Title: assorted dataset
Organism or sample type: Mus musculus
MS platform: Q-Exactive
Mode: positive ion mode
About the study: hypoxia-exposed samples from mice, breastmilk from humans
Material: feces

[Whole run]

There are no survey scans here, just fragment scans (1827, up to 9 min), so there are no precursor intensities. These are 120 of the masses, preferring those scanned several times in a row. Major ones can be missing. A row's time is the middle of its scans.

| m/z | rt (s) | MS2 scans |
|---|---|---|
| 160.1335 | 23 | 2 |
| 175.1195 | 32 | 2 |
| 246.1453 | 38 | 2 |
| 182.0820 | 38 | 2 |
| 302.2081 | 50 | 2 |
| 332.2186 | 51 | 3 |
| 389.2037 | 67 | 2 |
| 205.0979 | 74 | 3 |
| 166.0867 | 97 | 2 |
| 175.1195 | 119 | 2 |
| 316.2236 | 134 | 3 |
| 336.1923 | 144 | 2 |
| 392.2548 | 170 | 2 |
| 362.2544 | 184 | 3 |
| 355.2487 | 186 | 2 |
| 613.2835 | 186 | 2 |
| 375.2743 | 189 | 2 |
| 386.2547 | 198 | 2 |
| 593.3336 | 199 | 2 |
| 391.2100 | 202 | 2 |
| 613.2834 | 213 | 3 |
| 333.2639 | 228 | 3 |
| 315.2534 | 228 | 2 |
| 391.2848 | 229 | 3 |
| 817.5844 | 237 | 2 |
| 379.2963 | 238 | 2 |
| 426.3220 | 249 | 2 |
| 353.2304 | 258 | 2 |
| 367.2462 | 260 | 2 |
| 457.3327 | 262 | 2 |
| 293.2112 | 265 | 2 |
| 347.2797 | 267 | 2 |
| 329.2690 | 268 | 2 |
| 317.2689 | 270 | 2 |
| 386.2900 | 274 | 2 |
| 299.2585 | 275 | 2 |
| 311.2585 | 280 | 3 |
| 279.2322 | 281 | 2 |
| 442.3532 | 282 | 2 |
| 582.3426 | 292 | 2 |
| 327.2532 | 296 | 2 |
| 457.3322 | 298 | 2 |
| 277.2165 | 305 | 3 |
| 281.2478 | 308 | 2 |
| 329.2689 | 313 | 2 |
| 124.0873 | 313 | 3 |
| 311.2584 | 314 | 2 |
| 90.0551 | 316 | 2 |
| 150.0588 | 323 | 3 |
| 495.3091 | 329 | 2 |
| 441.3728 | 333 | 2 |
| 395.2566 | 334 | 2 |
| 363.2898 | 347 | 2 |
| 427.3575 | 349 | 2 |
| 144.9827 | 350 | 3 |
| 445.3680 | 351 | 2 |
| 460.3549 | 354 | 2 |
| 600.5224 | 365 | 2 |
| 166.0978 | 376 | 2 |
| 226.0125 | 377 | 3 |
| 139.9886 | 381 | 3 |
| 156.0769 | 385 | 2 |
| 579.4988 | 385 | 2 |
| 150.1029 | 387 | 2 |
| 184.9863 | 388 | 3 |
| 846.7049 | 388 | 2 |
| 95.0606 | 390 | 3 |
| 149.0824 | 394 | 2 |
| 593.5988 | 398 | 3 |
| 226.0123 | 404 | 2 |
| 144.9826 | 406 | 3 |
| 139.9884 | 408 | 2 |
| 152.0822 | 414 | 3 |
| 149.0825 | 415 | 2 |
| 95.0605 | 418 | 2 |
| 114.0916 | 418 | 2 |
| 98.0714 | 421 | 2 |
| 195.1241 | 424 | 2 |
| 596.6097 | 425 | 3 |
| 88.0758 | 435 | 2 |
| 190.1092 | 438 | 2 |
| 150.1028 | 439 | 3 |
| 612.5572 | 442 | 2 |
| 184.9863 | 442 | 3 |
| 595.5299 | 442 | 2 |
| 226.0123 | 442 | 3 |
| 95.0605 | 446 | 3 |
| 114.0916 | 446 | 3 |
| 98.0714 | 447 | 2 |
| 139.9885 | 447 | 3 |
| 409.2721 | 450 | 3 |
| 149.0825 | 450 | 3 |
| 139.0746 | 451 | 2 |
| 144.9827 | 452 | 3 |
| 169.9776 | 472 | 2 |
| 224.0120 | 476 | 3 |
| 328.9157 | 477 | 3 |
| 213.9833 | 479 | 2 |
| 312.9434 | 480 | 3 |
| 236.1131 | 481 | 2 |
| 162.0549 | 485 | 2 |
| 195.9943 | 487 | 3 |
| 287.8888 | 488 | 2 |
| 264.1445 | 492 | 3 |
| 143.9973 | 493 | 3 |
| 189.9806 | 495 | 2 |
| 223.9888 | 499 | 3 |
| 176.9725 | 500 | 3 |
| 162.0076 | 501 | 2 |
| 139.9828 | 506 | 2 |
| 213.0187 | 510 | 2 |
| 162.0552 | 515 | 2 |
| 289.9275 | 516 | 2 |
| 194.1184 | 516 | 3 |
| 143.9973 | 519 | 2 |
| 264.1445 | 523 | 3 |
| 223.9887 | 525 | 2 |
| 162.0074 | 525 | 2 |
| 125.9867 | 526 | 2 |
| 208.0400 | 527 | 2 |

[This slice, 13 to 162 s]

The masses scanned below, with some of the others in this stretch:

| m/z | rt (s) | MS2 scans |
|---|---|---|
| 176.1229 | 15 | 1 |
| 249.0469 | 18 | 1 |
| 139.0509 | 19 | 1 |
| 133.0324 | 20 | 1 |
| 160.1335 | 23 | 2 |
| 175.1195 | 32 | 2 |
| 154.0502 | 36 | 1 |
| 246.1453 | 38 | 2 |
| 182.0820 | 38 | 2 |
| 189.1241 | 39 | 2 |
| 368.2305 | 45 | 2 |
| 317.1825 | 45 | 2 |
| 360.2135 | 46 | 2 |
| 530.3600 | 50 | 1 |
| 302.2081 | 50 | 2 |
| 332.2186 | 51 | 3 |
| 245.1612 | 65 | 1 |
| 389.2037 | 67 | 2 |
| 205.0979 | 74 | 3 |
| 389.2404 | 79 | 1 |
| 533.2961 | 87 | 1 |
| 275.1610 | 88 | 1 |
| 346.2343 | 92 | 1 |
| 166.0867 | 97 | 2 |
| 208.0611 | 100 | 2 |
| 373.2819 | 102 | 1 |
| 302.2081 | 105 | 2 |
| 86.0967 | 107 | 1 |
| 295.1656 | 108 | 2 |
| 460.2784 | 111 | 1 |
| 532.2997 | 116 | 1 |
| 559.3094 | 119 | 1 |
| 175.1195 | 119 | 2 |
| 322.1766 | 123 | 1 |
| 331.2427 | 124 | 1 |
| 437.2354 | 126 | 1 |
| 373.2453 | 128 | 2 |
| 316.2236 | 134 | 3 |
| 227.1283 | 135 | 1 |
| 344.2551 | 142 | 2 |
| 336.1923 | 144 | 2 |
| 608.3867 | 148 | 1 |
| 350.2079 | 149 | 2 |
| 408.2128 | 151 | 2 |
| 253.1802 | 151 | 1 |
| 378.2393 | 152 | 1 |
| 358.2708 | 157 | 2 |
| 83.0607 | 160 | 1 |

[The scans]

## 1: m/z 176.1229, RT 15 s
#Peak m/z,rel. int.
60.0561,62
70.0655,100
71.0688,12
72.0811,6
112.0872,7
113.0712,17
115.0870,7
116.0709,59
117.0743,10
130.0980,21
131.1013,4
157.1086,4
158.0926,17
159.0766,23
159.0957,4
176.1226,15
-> Likely Arginine, NC(N)=NCCCC(N)C(=O)O (C6H14N4O2, [M+H]+). Likely class: Carboxylic acids and derivatives. The selected precursor is its M+1 isotope peak.

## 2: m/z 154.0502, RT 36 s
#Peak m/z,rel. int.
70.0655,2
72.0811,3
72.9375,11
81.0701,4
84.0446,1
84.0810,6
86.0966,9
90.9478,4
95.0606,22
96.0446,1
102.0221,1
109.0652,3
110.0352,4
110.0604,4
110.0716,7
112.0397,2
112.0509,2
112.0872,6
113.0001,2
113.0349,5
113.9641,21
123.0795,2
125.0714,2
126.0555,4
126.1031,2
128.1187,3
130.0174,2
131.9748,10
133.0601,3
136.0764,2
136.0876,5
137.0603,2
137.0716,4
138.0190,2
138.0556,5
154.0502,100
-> Best ion formula, uncertain: C7H8NO3+.

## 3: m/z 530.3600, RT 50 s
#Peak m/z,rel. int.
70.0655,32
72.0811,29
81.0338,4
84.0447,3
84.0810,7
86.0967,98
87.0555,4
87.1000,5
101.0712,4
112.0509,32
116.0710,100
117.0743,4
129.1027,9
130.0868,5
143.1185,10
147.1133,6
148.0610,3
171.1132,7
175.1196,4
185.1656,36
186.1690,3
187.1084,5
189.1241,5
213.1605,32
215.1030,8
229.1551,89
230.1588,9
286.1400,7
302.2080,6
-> Ranked ion formulas (unconfirmed): C30H48N3O5+ 0.46. Fragments with one fitting formula: 171.1132 C8H15N2O2+, 147.1133 C6H15N2O2+, 143.1185 C7H15N2O+, 129.1027 C6H13N2O+, 116.0710 C5H10NO2+, 112.0509 C4H6N3O+, 86.0967 C5H12N+, 84.0810 C5H10N+, 72.0811 C4H10N+, 70.0655 C4H8N+. Often a marker: 86.0967 (leucine or isoleucine immonium), 70.0655 (proline immonium); isomers are possible.

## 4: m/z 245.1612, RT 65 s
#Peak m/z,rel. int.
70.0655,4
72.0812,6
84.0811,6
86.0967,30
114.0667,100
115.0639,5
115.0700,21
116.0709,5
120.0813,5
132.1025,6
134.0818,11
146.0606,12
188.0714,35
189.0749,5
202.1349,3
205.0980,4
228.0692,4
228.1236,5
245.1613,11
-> Fragments with one fitting formula: 134.0818 C5H12NO3+, 132.1025 C6H14NO2+, 120.0813 C8H10N+, 114.0667 C4H8N3O+, 86.0967 C5H12N+, 84.0811 C5H10N+, 72.0812 C4H10N+. Often a marker: 86.0967 (leucine or isoleucine immonium); isomers are possible.

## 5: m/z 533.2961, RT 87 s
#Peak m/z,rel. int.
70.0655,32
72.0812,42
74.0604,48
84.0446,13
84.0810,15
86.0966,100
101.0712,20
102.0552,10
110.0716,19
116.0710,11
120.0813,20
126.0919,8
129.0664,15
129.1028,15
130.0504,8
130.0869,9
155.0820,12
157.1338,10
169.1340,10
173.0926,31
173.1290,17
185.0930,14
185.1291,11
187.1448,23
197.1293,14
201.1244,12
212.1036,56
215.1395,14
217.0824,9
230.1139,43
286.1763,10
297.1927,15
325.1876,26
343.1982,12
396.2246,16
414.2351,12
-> Ranked ion formulas (unconfirmed): C27H41N4O7+ 0.12. Fragments with one fitting formula: 173.1290 C8H17N2O2+, 173.0926 C7H13N2O3+, 169.1340 C9H17N2O+, 157.1338 C8H17N2O+, 155.0820 C7H11N2O2+, 130.0869 C6H12NO2+, 130.0504 C5H8NO3+, 129.1028 C6H13N2O+, 129.0664 C5H9N2O2+, 126.0919 C7H12NO+, 120.0813 C8H10N+, 116.0710 C5H10NO2+, 110.0716 C5H8N3+, 102.0552 C4H8NO2+, 101.0712 C4H9N2O+, 86.0966 C5H12N+, 84.0810 C5H10N+, 84.0446 C4H6NO+, 74.0604 C3H8NO+, 72.0812 C4H10N+, 70.0655 C4H8N+. Often a marker: 120.0813 (phenylalanine immonium), 110.0716 (histidine immonium), 86.0966 (leucine or isoleucine immonium); isomers are possible.

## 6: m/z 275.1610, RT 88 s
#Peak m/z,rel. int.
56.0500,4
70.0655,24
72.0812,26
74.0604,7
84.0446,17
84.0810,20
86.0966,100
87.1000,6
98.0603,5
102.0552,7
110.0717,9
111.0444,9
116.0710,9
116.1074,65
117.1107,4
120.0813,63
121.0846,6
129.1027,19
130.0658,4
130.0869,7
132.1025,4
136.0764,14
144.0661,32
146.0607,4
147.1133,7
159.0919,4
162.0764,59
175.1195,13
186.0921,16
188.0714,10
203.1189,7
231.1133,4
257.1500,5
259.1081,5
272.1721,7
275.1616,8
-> Ion C12H23N2O5+, likely [M+H]+ of C12H22N2O5; structure open. Likely class: Carboxylic acids and derivatives.
Assigned peaks:
- 275.1616: precursor
- 257.1500: C12H21N2O4+ (H2O lost)
- 203.1189: C12H15N2O+
- 186.0921: C12H12NO+
- 162.0764: C6H12NO4+ (C6H11NO lost)
- 159.0919: C10H11N2+
- 147.1133: C6H15N2O2+ (C6H8O3 lost)
- 144.0661: C6H10NO3+ (C6H13NO2 lost)
- 136.0764: C8H10NO+
- 130.0869: C6H12NO2+ (C6H11NO3 lost)
- 130.0658: C9H8N+
- 129.1027: C6H13N2O+ (C6H10O4 lost)
- 120.0813: C8H10N+
- 116.1074: C6H14NO+ (C6H9NO4 lost)
- 116.0710: C5H10NO2+ (C7H13NO3 lost)
- 111.0444: C6H7O2+ (C6H16N2O3 lost)
- 102.0552: C4H8NO2+ (C8H15NO3 lost)
- 98.0603: C5H8NO+ (C7H15NO4 lost)
- 86.0966: C5H12N+ (C7H11NO5 lost)
- 84.0810: C5H10N+ (C7H13NO5 lost)
- 84.0446: C4H6NO+ (C8H17NO4 lost)
- 74.0604: C3H8NO+
- 72.0812: C4H10N+
- 70.0655: C4H8N+
- 56.0500: C3H6N+

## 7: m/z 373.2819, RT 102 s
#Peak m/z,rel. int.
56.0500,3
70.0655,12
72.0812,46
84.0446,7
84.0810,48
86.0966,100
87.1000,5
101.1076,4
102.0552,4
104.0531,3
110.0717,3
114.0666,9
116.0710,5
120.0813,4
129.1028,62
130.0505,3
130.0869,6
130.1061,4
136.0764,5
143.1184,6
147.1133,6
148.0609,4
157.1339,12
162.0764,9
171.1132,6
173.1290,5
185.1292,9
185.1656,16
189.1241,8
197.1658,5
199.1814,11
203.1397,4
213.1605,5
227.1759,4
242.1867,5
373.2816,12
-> Tentatively Lys-Ile-Leu, CCC(C)C(NC(=O)C(N)CCCCN)C(=O)NC(CC(C)C)C(=O)O or a related isomer (C18H36N4O4, [M+H]+). Likely class: Polypeptides.
Assigned peaks:
- 373.2816: precursor
- 242.1867: C12H24N3O2+ (C6H13NO2 lost)
- 213.1605: C11H21N2O2+ (C7H16N2O2 lost)
- 203.1397: C9H19N2O3+ (C9H18N2O lost)
- 199.1814: C11H23N2O+ (C7H14N2O3 lost)
- 197.1658: C11H21N2O+ (C7H16N2O3 lost)
- 189.1241: C8H17N2O3+ (C10H20N2O lost)
- 185.1656: C10H21N2O+ (C8H16N2O3 lost)
- 185.1292: C9H17N2O2+ (C9H20N2O2 lost)
- 173.1290: C8H17N2O2+
- 171.1132: C8H15N2O2+
- 162.0764: C6H12NO4+
- 157.1339: C8H17N2O+
- 147.1133: C6H15N2O2+
- 143.1184: C7H15N2O+
- 136.0764: C8H10NO+
- 130.0869: C6H12NO2+
- 129.1028: C6H13N2O+
- 120.0813: C8H10N+
- 116.0710: C5H10NO2+
- 114.0666: C4H8N3O+
- 102.0552: C4H8NO2+
- 101.1076: C5H13N2+
- 86.0966: C5H12N+
- 84.0810: C5H10N+
- 84.0446: C4H6NO+
- 72.0812: C4H10N+
- 70.0655: C4H8N+

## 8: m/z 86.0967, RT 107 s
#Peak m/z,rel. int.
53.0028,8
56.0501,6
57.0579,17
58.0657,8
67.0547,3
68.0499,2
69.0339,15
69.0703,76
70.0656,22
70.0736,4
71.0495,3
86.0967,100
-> Ion C5H12N+, likely [M+H]+ of C5H11N; structure open.
Assigned peaks:
- 86.0967: precursor
- 70.0656: C4H8N+ (CH4 lost)
- 69.0703: C5H9+ (NH3 lost)
- 58.0657: C3H8N+ (C2H4 lost)
- 56.0501: C3H6N+ (C2H6 lost)
Structure candidates for C5H11N [M+H]+, most likely first:
- Piperidine, C1CCNCC1 (33%)
- pentan-2-imine, CCCC(C)=N (9%)
- not listed (58%)

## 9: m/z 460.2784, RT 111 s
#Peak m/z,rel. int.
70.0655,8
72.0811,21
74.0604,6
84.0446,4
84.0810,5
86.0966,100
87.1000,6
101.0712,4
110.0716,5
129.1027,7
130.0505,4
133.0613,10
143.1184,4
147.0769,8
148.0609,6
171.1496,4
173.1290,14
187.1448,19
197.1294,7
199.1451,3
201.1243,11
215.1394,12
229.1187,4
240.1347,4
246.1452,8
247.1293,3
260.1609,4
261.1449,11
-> Ion C20H38N5O7+, likely [M+H]+ of C20H37N5O7; structure open.
Assigned peaks:
- 261.1449: C11H21N2O5+ (C9H17N3O2 lost)
- 246.1452: C10H20N3O4+
- 215.1394: C10H19N2O3+
- 201.1243: C9H17N2O3+
- 197.1294: C10H17N2O2+
- 187.1448: C9H19N2O2+
- 173.1290: C8H17N2O2+
- 171.1496: C9H19N2O+
- 148.0609: C5H10NO4+
- 147.0769: C5H11N2O3+
- 133.0613: C4H9N2O3+
- 129.1027: C6H13N2O+
- 110.0716: C5H8N3+
- 101.0712: C4H9N2O+
- 86.0966: C5H12N+
- 84.0810: C5H10N+
- 84.0446: C4H6NO+
- 74.0604: C3H8NO+
- 72.0811: C4H10N+
- 70.0655: C4H8N+

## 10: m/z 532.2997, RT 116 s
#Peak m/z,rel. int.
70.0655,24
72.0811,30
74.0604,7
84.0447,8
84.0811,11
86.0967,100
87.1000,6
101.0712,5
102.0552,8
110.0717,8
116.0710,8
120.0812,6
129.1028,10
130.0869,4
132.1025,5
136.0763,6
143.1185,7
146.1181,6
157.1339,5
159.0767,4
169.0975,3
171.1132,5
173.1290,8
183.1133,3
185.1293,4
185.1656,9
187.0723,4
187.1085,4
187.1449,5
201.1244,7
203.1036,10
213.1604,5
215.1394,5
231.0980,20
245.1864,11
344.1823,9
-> Fragments with one fitting formula: 173.1290 C8H17N2O2+, 146.1181 C7H16NO2+, 143.1185 C7H15N2O+, 136.0763 C8H10NO+, 129.1028 C6H13N2O+, 120.0812 C8H10N+, 116.0710 C5H10NO2+, 110.0717 C5H8N3+, 102.0552 C4H8NO2+, 86.0967 C5H12N+, 84.0811 C5H10N+, 84.0447 C4H6NO+, 74.0604 C3H8NO+, 72.0811 C4H10N+, 70.0655 C4H8N+. Often a marker: 86.0967 (leucine or isoleucine immonium), 70.0655 (proline immonium); isomers are possible.

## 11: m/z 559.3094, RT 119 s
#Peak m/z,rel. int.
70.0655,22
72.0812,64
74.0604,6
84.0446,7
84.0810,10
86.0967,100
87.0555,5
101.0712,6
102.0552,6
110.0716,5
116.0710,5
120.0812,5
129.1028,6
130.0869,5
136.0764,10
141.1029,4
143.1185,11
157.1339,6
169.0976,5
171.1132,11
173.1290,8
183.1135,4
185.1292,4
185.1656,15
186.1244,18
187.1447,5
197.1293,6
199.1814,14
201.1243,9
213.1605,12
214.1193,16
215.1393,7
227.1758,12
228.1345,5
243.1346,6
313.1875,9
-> Best ion formula, uncertain: C24H43N6O9+. This spectrum alone may not be enough to confirm it.
Assigned peaks:
- 243.1346: C11H19N2O4+
- 228.1345: C10H18N3O3+
- 227.1758: C12H23N2O2+
- 215.1393: C10H19N2O3+
- 214.1193: C9H16N3O3+
- 213.1605: C11H21N2O2+
- 201.1243: C9H17N2O3+
- 199.1814: C11H23N2O+
- 197.1293: C10H17N2O2+
- 187.1447: C9H19N2O2+
- 186.1244: C8H16N3O2+
- 185.1656: C10H21N2O+
- 185.1292: C9H17N2O2+
- 183.1135: C9H15N2O2+
- 173.1290: C8H17N2O2+
- 171.1132: C8H15N2O2+
- 169.0976: C8H13N2O2+
- 157.1339: C8H17N2O+
- 143.1185: C7H15N2O+
- 141.1029: C7H13N2O+
- 136.0764: C8H10NO+
- 130.0869: C6H12NO2+
- 129.1028: C6H13N2O+
- 120.0812: C8H10N+
- 116.0710: C5H10NO2+
- 110.0716: C5H8N3+
- 102.0552: C4H8NO2+
- 101.0712: C4H9N2O+
- 87.0555: C3H7N2O+
- 86.0967: C5H12N+
- 84.0810: C5H10N+
- 84.0446: C4H6NO+
- 74.0604: C3H8NO+
- 72.0812: C4H10N+
- 70.0655: C4H8N+

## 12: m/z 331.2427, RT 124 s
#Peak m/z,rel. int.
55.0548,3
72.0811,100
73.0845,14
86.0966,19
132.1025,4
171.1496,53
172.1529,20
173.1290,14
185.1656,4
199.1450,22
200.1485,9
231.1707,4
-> Ion C16H32N3O4+, likely [M+H]+ of C16H31N3O4; structure open. The selected precursor is its M+1 isotope peak.

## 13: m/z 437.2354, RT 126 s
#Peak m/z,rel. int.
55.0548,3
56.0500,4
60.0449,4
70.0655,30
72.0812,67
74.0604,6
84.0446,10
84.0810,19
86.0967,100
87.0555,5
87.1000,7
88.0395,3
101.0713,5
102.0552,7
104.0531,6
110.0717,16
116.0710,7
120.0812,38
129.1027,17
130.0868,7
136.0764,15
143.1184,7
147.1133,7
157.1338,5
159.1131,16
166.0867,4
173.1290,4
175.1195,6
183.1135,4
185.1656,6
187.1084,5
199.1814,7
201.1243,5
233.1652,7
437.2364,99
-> Fragments with one fitting formula: 159.1131 C7H15N2O2+, 157.1338 C8H17N2O+, 147.1133 C6H15N2O2+, 143.1184 C7H15N2O+, 136.0764 C8H10NO+, 130.0868 C6H12NO2+, 129.1027 C6H13N2O+, 120.0812 C8H10N+, 116.0710 C5H10NO2+, 110.0717 C5H8N3+, 102.0552 C4H8NO2+, 87.0555 C3H7N2O+, 86.0967 C5H12N+, 84.0810 C5H10N+, 84.0446 C4H6NO+, 74.0604 C3H8NO+, 72.0812 C4H10N+, 70.0655 C4H8N+. Often a marker: 120.0812 (phenylalanine immonium), 110.0717 (histidine immonium), 86.0967 (leucine or isoleucine immonium); isomers are possible.

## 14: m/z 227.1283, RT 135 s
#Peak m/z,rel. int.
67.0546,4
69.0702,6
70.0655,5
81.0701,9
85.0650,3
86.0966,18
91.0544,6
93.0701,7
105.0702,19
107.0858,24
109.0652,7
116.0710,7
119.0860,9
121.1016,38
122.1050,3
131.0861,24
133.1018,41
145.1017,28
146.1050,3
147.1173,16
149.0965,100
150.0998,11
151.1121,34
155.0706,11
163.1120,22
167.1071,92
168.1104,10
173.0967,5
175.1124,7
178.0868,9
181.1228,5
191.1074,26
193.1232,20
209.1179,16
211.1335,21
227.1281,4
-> Precursor loses H2O to 209.1179, 2 H2O to 191.1074, C2H4O2 to 167.1071, CH2O2 + H2O to 163.1120. Fragments with one fitting formula: 163.1120 C11H15O+, 155.0706 C8H11O3+, 151.1121 C10H15O+, 149.0965 C10H13O+, 147.1173 C11H15+, 133.1018 C10H13+, 119.0860 C9H11+, 109.0652 C7H9O+, 107.0858 C8H11+, 105.0702 C8H9+, 93.0701 C7H9+, 91.0544 C7H7+, 86.0966 C5H12N+, 81.0701 C6H9+, 70.0655 C4H8N+, 69.0702 C5H9+. Often a marker: 86.0966 (leucine or isoleucine immonium); isomers are possible.

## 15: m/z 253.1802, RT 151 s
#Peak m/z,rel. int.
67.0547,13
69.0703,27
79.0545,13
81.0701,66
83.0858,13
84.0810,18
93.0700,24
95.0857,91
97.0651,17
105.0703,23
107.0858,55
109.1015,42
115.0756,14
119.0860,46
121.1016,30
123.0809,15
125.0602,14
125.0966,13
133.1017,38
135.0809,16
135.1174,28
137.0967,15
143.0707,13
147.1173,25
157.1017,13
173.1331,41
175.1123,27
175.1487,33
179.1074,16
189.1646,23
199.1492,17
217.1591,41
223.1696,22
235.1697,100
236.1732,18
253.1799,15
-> Precursor loses H2O to 235.1697, CH2O to 223.1696, 2 H2O to 217.1591, CH2O2 + H2O to 189.1646. Fragments with one fitting formula: 147.1173 C11H15+, 143.0707 C7H11O3+, 137.0967 C9H13O+, 135.0809 C9H11O+, 133.1017 C10H13+, 125.0966 C8H13O+, 125.0602 C7H9O2+, 123.0809 C8H11O+, 119.0860 C9H11+, 115.0756 C6H11O2+, 109.1015 C8H13+, 107.0858 C8H11+, 105.0703 C8H9+, 97.0651 C6H9O+, 95.0857 C7H11+, 93.0700 C7H9+, 83.0858 C6H11+, 81.0701 C6H9+, 79.0545 C6H7+, 69.0703 C5H9+, 67.0547 C5H7+.

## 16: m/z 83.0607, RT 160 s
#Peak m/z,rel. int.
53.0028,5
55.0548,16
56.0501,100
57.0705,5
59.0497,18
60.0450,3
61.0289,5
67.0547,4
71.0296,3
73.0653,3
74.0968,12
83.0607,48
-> [M+H]+ of C4H6N2; best candidate, uncertain: Fomepizole, Cc1cn[nH]c1. Likely class: Azoles.
Assigned peaks:
- 83.0607: precursor
- 56.0501: C3H6N+ (HCN lost)
Structure candidates for C4H6N2 [M+H]+, most likely first:
- Fomepizole, Cc1cn[nH]c1 (62%)
- 4-methylimidazole, Cc1cnc[nH]1 (6%)
- not listed (32%)

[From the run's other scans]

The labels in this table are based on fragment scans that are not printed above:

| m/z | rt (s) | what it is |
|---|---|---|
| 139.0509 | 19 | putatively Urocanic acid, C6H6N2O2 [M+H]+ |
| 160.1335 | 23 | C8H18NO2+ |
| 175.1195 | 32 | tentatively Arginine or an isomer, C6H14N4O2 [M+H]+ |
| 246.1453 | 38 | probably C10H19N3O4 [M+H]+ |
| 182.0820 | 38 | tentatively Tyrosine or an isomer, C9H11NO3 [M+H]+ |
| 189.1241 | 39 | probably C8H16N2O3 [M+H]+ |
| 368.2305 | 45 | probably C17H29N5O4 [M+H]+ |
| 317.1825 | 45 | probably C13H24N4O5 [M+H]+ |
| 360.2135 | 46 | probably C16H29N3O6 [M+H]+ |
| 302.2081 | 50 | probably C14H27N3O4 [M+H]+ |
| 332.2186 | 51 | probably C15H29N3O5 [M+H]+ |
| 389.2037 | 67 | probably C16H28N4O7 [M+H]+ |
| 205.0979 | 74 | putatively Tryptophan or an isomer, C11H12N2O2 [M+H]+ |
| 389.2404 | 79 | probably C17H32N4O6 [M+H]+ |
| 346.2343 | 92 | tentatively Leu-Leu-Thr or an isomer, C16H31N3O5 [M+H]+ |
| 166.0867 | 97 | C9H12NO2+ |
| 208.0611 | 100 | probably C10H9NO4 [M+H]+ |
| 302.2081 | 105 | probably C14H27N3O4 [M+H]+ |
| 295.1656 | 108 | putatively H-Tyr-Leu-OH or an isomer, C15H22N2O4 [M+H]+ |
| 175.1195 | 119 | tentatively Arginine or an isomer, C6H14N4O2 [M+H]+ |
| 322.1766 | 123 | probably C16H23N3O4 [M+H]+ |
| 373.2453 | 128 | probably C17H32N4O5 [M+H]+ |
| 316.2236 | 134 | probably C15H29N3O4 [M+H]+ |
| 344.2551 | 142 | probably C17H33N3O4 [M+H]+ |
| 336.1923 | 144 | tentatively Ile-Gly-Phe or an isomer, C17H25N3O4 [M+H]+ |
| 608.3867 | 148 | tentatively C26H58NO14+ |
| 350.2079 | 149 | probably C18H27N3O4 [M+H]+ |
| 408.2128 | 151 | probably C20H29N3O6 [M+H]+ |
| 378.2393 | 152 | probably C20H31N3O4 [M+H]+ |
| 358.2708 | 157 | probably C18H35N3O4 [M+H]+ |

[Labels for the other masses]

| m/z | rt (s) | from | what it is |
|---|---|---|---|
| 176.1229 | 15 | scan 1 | perhaps an isotope peak of C6H15N4O2+ |
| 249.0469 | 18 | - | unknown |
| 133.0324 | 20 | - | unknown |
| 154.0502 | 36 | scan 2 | tentatively C7H8NO3+ |
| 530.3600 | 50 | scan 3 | unknown |
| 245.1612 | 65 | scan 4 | unknown |
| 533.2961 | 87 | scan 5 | unknown |
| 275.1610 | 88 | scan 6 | probably C12H22N2O5 [M+H]+ |
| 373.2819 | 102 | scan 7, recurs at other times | tentatively Lys-Ile-Leu or an isomer, C18H36N4O4 [M+H]+ (perhaps background, or a peak's tail) |
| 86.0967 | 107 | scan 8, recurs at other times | probably C5H11N [M+H]+ (perhaps background, or a peak's tail) |
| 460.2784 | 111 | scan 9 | probably C20H37N5O7 [M+H]+ |
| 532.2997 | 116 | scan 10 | unknown |
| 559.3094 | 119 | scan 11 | tentatively C24H43N6O9+ |
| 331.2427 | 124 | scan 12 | perhaps an isotope peak of C16H32N3O4+ |
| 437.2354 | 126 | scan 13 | unknown |
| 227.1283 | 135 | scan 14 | unknown |
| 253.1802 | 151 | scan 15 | unknown |
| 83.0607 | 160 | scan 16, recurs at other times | tentatively Fomepizole, C4H6N2 [M+H]+ (perhaps background, or a peak's tail) |